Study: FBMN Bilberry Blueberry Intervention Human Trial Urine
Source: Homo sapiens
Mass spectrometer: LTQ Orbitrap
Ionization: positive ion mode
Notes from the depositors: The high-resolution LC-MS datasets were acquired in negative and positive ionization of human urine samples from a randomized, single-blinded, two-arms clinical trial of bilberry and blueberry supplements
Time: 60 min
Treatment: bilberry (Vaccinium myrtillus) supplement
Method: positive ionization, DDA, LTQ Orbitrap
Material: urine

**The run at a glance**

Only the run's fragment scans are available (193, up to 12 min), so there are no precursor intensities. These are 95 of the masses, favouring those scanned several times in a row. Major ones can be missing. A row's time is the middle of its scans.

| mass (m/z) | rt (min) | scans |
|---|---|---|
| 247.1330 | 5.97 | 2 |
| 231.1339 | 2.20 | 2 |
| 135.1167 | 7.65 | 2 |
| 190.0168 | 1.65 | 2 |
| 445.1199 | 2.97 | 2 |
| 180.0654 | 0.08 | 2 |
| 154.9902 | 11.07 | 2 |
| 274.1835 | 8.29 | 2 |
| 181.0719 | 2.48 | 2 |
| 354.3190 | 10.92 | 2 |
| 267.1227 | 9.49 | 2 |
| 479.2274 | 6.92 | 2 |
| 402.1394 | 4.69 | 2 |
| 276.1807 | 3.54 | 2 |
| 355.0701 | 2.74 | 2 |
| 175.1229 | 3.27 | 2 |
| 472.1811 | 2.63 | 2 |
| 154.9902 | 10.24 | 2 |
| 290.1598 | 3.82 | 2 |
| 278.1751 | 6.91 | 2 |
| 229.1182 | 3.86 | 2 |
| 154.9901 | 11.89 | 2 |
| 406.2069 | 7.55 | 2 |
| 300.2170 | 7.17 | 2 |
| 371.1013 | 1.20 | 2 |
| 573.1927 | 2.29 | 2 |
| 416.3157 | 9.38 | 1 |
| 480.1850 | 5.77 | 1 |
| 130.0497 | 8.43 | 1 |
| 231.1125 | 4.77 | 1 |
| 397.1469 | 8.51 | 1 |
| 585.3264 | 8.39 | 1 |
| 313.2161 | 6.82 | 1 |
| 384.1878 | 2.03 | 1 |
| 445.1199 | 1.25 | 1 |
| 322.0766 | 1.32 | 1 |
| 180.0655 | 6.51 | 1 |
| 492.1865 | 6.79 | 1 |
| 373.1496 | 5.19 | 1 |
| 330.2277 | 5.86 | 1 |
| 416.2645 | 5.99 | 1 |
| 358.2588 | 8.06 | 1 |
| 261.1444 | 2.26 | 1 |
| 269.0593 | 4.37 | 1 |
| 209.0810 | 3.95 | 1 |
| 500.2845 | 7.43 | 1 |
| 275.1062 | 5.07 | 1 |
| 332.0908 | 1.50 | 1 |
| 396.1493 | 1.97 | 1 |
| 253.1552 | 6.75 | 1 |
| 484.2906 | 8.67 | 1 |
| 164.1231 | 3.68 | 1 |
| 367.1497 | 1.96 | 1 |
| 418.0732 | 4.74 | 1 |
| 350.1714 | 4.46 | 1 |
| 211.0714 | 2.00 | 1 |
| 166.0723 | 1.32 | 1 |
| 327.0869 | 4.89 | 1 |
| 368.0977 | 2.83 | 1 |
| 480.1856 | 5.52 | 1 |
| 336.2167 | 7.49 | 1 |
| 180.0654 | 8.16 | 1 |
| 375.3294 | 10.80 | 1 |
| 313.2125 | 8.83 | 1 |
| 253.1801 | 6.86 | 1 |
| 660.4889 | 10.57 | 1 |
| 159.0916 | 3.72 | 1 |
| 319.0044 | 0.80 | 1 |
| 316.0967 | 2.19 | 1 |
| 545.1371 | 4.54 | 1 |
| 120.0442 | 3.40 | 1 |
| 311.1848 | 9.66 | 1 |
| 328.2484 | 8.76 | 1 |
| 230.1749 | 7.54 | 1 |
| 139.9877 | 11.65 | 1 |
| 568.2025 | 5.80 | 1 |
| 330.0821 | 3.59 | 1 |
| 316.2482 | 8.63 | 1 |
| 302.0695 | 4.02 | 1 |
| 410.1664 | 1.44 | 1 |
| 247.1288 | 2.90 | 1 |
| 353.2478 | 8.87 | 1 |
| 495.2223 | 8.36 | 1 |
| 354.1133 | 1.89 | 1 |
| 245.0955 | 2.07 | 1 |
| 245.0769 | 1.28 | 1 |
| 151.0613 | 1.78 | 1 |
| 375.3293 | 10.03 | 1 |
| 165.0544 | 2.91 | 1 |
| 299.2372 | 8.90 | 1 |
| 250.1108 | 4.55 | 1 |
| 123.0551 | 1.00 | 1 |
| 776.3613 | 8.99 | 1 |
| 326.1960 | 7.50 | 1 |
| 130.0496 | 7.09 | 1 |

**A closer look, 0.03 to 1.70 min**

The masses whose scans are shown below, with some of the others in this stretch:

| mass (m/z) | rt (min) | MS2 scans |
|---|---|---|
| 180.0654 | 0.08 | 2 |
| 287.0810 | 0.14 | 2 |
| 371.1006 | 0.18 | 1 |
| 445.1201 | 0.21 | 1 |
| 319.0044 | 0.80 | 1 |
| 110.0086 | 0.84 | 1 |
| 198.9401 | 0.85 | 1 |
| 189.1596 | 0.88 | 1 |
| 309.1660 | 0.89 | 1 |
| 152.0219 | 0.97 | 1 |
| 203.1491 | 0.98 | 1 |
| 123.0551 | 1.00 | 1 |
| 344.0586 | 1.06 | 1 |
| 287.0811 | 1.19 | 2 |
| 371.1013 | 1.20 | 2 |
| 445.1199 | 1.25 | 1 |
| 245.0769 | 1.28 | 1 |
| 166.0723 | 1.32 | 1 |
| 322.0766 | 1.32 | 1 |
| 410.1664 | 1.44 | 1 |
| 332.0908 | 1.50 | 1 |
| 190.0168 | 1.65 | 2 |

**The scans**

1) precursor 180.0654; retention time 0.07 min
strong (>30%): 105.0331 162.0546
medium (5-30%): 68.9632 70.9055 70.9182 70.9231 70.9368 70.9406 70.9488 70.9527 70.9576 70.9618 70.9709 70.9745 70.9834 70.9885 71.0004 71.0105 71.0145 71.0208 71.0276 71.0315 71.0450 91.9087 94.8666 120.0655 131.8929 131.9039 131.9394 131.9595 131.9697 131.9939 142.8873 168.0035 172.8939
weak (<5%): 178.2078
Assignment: Tentatively Hippuric acid, O=C(O)CNC(=O)c1ccccc1 (C9H9NO3, [M+H]+). Some main peaks are unassigned, so the spectrum may be mixed.

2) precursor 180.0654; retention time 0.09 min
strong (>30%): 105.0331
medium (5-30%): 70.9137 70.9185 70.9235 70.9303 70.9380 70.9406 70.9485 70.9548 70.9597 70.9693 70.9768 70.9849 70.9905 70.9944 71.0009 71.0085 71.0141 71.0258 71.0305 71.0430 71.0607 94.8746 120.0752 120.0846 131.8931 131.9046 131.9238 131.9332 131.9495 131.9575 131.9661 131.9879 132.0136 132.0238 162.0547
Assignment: Tentatively Hippuric acid, O=C(O)CNC(=O)c1ccccc1 (C9H9NO3, [M+H]+). Some main peaks are unassigned, so the spectrum may be mixed.

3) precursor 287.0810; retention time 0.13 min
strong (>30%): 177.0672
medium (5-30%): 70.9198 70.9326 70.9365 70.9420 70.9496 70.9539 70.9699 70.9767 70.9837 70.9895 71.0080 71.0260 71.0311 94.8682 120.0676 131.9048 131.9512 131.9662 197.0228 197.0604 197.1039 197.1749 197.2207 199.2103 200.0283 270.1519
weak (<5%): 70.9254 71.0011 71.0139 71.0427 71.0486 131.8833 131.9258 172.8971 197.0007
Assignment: Tentative composition C9H21O6P2+. A better scan would help confirm this. (p = 0.72).
Assigned peaks: 177.0672 = C7H14O3P+; 71.0486 = C4H7O+
Candidates for C9H20O6P2 [M+H]+, with the chance of each: CCC1(COP(C)(=O)OC)COP(C)(=O)OC1 (0.24); not listed (0.76)

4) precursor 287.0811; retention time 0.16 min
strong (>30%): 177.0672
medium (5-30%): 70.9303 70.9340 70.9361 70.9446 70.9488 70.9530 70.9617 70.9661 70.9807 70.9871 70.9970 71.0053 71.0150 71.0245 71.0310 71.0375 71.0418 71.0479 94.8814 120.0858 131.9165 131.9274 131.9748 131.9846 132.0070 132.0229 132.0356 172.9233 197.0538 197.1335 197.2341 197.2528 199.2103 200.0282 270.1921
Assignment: Tentative composition C9H21O6P2+. A better scan would help confirm this. (p = 0.67).
Assigned peaks: 177.0672 = C7H14O3P+
Candidates for C9H20O6P2 [M+H]+, with the chance of each: CCC1(COP(C)(=O)OC)COP(C)(=O)OC1 (0.24); not listed (0.76)

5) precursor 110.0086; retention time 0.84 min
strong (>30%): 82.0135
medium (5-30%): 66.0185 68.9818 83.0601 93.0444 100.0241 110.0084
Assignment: Reads as magnesium adduct ion (MgC3H4NO2+). (p = 0.71)

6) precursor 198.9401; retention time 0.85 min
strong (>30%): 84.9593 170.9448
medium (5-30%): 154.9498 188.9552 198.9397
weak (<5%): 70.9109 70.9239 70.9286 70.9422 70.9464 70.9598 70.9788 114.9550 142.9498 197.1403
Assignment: Reads as inorganic or metal-containing ion. (p = 0.80)

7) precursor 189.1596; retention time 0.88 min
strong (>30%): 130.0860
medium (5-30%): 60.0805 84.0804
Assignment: [M]+ of C9H21N2O2, probably Nepsilon,nepsilon,nepsilon-trimethyllysine, C[N+](C)(C)CCCCC(N)C(=O)[O-]. (p = 0.71).
Assigned peaks: 130.0860 = C6H12NO2+ loss of C3H9N; 84.0804 = C5H10N+; 60.0805 = C3H10N+ protonated trimethylamine
Candidates for C9H20N2O2 [M]+, with the chance of each: Nepsilon,nepsilon,nepsilon-trimethyllysine, C[N+](C)(C)CCCCC(N)C(=O)[O-] (0.71); not listed (0.29)

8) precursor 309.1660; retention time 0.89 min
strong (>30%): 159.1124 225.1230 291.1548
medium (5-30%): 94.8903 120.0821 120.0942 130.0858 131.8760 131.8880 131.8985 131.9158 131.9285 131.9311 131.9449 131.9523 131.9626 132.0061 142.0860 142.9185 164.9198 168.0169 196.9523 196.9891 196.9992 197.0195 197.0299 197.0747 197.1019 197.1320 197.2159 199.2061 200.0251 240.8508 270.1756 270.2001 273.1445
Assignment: C12H25N2O7+; most likely C12H24N2O7 as [M+H]+. No structure assigned. A better scan would help confirm this. (p = 0.87).
Assigned peaks: 291.1548 = C12H23N2O6+ loss of H2O; 273.1445 = C12H21N2O5+ loss of 2 H2O; 225.1230 = C11H17N2O3+; 197.1019 = C7H17O6+; 159.1124 = C7H15N2O2+; 142.0860 = C7H12NO2+; 130.0858 = C6H12NO2+
Candidates for C12H24N2O7 [M+H]+, with the chance of each: fructosyl-lysine, NC(CCCCNCC(=O)C(O)C(O)C(O)CO)C(=O)O (0.10); not listed (0.90)

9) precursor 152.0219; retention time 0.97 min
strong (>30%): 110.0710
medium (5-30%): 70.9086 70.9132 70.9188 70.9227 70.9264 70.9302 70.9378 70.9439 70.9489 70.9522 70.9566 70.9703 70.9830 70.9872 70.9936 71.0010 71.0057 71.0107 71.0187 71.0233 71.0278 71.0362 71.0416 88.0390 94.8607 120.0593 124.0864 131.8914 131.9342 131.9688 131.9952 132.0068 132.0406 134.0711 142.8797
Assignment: No formula scored well. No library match.

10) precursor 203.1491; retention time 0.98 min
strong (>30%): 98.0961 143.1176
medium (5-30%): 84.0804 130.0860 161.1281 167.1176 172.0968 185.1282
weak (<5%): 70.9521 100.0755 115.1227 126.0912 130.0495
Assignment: Tentatively Symmetric dimethylarginine, CN=C(NC)NCCCC(N)C(=O)O (C8H18N4O2, [M+H]+). A better scan would help confirm this. (p = 0.61).
Assigned peaks: 161.1281 = C7H17N2O2+ loss of CH2N2; 143.1176 = C7H15N2O+ loss of CH4N2O; 130.0860 = C6H12NO2+ loss of C2H7N3; 98.0961 = C6H12N+; 84.0804 = C5H10N+
Candidates for C8H18N4O2 [M+H]+, with the chance of each: Symmetric dimethylarginine, CN=C(NC)NCCCC(N)C(=O)O (0.61); not listed (0.39)

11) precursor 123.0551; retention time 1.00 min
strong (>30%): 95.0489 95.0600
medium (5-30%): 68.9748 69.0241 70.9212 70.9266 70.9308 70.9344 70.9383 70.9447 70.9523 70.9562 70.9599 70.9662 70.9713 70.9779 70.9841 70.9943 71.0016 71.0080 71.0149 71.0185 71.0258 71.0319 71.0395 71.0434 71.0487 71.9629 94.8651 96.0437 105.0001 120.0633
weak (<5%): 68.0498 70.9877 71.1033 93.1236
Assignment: C6H7N2O+; most likely C6H6N2O as [M+H]+. No structure assigned. Some main peaks are unassigned, so the spectrum may be mixed.

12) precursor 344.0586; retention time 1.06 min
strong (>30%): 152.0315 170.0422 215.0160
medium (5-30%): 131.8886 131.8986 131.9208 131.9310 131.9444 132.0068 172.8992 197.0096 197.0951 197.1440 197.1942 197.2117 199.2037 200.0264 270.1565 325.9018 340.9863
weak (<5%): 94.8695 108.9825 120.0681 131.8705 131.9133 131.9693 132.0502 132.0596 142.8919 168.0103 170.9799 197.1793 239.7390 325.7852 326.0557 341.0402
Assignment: Tentative composition C11H15NNaO10+. (p = 0.86).
Assigned peaks: 215.0160 = C6H8NaO7+; 170.0422 = C5H9NNaO4+; 152.0315 = C5H7NNaO3+

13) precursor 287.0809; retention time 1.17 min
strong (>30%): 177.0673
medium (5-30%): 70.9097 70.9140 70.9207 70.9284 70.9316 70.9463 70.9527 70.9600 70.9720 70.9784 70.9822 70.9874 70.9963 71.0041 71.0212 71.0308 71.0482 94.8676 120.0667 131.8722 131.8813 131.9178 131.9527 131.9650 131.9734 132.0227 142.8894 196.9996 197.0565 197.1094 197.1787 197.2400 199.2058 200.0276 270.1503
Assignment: Tentative composition C9H21O6P2+. A better scan would help confirm this.

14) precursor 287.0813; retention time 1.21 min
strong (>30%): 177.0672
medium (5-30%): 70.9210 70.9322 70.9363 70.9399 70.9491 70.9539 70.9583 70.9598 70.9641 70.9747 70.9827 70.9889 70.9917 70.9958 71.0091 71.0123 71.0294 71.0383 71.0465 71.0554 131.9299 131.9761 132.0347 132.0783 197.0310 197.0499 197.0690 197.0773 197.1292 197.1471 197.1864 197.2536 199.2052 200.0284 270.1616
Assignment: Tentative composition C9H21O6P2+. A better scan would help confirm this. Some main peaks are unassigned, so the spectrum may be mixed.

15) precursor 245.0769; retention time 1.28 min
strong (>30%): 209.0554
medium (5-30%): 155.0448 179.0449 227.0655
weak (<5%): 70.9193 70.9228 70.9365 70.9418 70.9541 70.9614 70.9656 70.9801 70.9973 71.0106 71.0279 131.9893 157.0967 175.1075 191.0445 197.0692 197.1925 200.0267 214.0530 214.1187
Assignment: Tentatively Pseudouridine, O=c1[nH]cc(C2OC(CO)C(O)C2O)c(=O)[nH]1 or a related isomer (C9H12N2O6, [M+H]+). (p = 0.52).
Assigned peaks: 227.0655 = C9H11N2O5+ loss of H2O; 209.0554 = C9H9N2O4+ loss of 2 H2O; 179.0449 = C8H7N2O3+; 157.0967 = C7H13N2O2+ loss of C2O4; 155.0448 = C6H7N2O3+ loss of C3H6O3
Candidates for C9H12N2O6 [M+H]+, with the chance of each: Pseudouridine, O=c1[nH]cc(C2OC(CO)C(O)C2O)c(=O)[nH]1 (0.38); 5-(3,4,5-trihydroxyoxan-2-yl)-1H-pyrimidine-2,4-dione, O=c1[nH]cc(C2OCC(O)C(O)C2O)c(=O)[nH]1 (0.03); not listed (0.59)

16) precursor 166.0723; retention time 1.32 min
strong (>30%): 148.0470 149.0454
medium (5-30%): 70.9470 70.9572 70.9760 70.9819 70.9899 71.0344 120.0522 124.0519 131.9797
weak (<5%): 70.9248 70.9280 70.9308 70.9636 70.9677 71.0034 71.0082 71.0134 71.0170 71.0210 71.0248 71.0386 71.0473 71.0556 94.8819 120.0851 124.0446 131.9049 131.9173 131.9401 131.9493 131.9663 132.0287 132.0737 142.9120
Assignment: C6H8N5O+; most likely C6H7N5O as [M+H]+. No structure assigned. (p = 0.96).
Assigned peaks: 149.0454 = C6H5N4O+ loss of NH3
Candidates for C6H7N5O [M+H]+, with the chance of each: 7-MeG, Cn1cnc2nc(N)nc(O)c21 (0.18); 9-Methylguanine, Cn1cnc2c(O)nc(N)nc21 (0.07); not listed (0.75)

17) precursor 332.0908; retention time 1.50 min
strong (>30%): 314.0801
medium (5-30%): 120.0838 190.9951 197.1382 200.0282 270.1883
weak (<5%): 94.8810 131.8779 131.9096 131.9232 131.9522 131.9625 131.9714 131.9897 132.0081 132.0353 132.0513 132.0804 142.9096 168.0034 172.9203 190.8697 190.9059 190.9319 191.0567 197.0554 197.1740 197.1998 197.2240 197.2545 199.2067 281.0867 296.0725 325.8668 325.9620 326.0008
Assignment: Neutral losses: H2O to 314.0801. Ranked ion formulas (unconfirmed): C12H18N3O6S+, score 0.40; C18H16F2NOS+, score 0.26. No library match.

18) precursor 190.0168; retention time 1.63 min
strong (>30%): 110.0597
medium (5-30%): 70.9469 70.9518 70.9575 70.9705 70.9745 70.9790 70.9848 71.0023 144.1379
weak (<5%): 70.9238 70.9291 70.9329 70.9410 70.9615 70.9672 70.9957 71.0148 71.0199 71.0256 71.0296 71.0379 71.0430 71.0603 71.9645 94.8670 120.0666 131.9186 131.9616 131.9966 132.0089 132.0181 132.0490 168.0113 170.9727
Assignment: C6H8NO4S+; most likely C6H7NO4S as [M+H]+. No structure assigned. (p = 0.93).
Assigned peaks: 110.0597 = C6H8NO+ loss of SO3; 70.9957 = C3H3S+

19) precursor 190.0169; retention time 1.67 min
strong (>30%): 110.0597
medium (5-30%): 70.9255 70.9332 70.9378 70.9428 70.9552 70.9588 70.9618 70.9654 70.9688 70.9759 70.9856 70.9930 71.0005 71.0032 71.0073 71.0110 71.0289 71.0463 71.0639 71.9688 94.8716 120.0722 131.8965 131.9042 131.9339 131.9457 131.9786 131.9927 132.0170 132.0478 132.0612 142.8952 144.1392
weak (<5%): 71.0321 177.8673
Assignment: Neutral losses: SO3 to 110.0597. No formula scored well. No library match.

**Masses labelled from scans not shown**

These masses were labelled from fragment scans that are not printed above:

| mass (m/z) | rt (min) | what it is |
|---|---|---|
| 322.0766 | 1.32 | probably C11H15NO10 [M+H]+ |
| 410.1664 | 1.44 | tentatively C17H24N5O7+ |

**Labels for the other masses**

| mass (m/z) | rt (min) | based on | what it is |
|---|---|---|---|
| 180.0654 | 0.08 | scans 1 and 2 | tentatively Hippuric acid, C9H9NO3 [M+H]+ (the spectrum may be mixed) |
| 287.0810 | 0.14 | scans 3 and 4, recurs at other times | tentatively C9H21O6P2+ (perhaps background, or a peak's tail) |
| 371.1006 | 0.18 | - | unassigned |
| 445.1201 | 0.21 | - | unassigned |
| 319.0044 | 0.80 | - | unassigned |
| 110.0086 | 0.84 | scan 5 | probably a magnesium adduct ion |
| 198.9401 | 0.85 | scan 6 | probably an inorganic or metal-containing ion |
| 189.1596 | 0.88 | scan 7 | likely Nepsilon,nepsilon,nepsilon-trimethyllysine, C9H21N2O2 [M]+ |
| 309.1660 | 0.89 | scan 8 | probably C12H24N2O7 [M+H]+ |
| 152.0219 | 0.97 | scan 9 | unassigned |
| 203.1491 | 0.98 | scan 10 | tentatively Symmetric dimethylarginine, C8H18N4O2 [M+H]+ |
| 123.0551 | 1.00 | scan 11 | probably C6H6N2O [M+H]+ (the spectrum may be mixed) |
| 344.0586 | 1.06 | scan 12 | tentatively C11H15NNaO10+ |
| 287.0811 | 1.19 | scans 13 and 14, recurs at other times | tentatively C9H21O6P2+ (perhaps background, or a peak's tail) |
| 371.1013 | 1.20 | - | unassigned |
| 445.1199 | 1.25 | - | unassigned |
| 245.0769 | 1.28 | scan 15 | tentatively Pseudouridine or an isomer, C9H12N2O6 [M+H]+ |
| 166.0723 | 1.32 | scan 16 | probably C6H7N5O [M+H]+ |
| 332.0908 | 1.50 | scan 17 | unassigned |
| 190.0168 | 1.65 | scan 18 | probably C6H7NO4S [M+H]+ |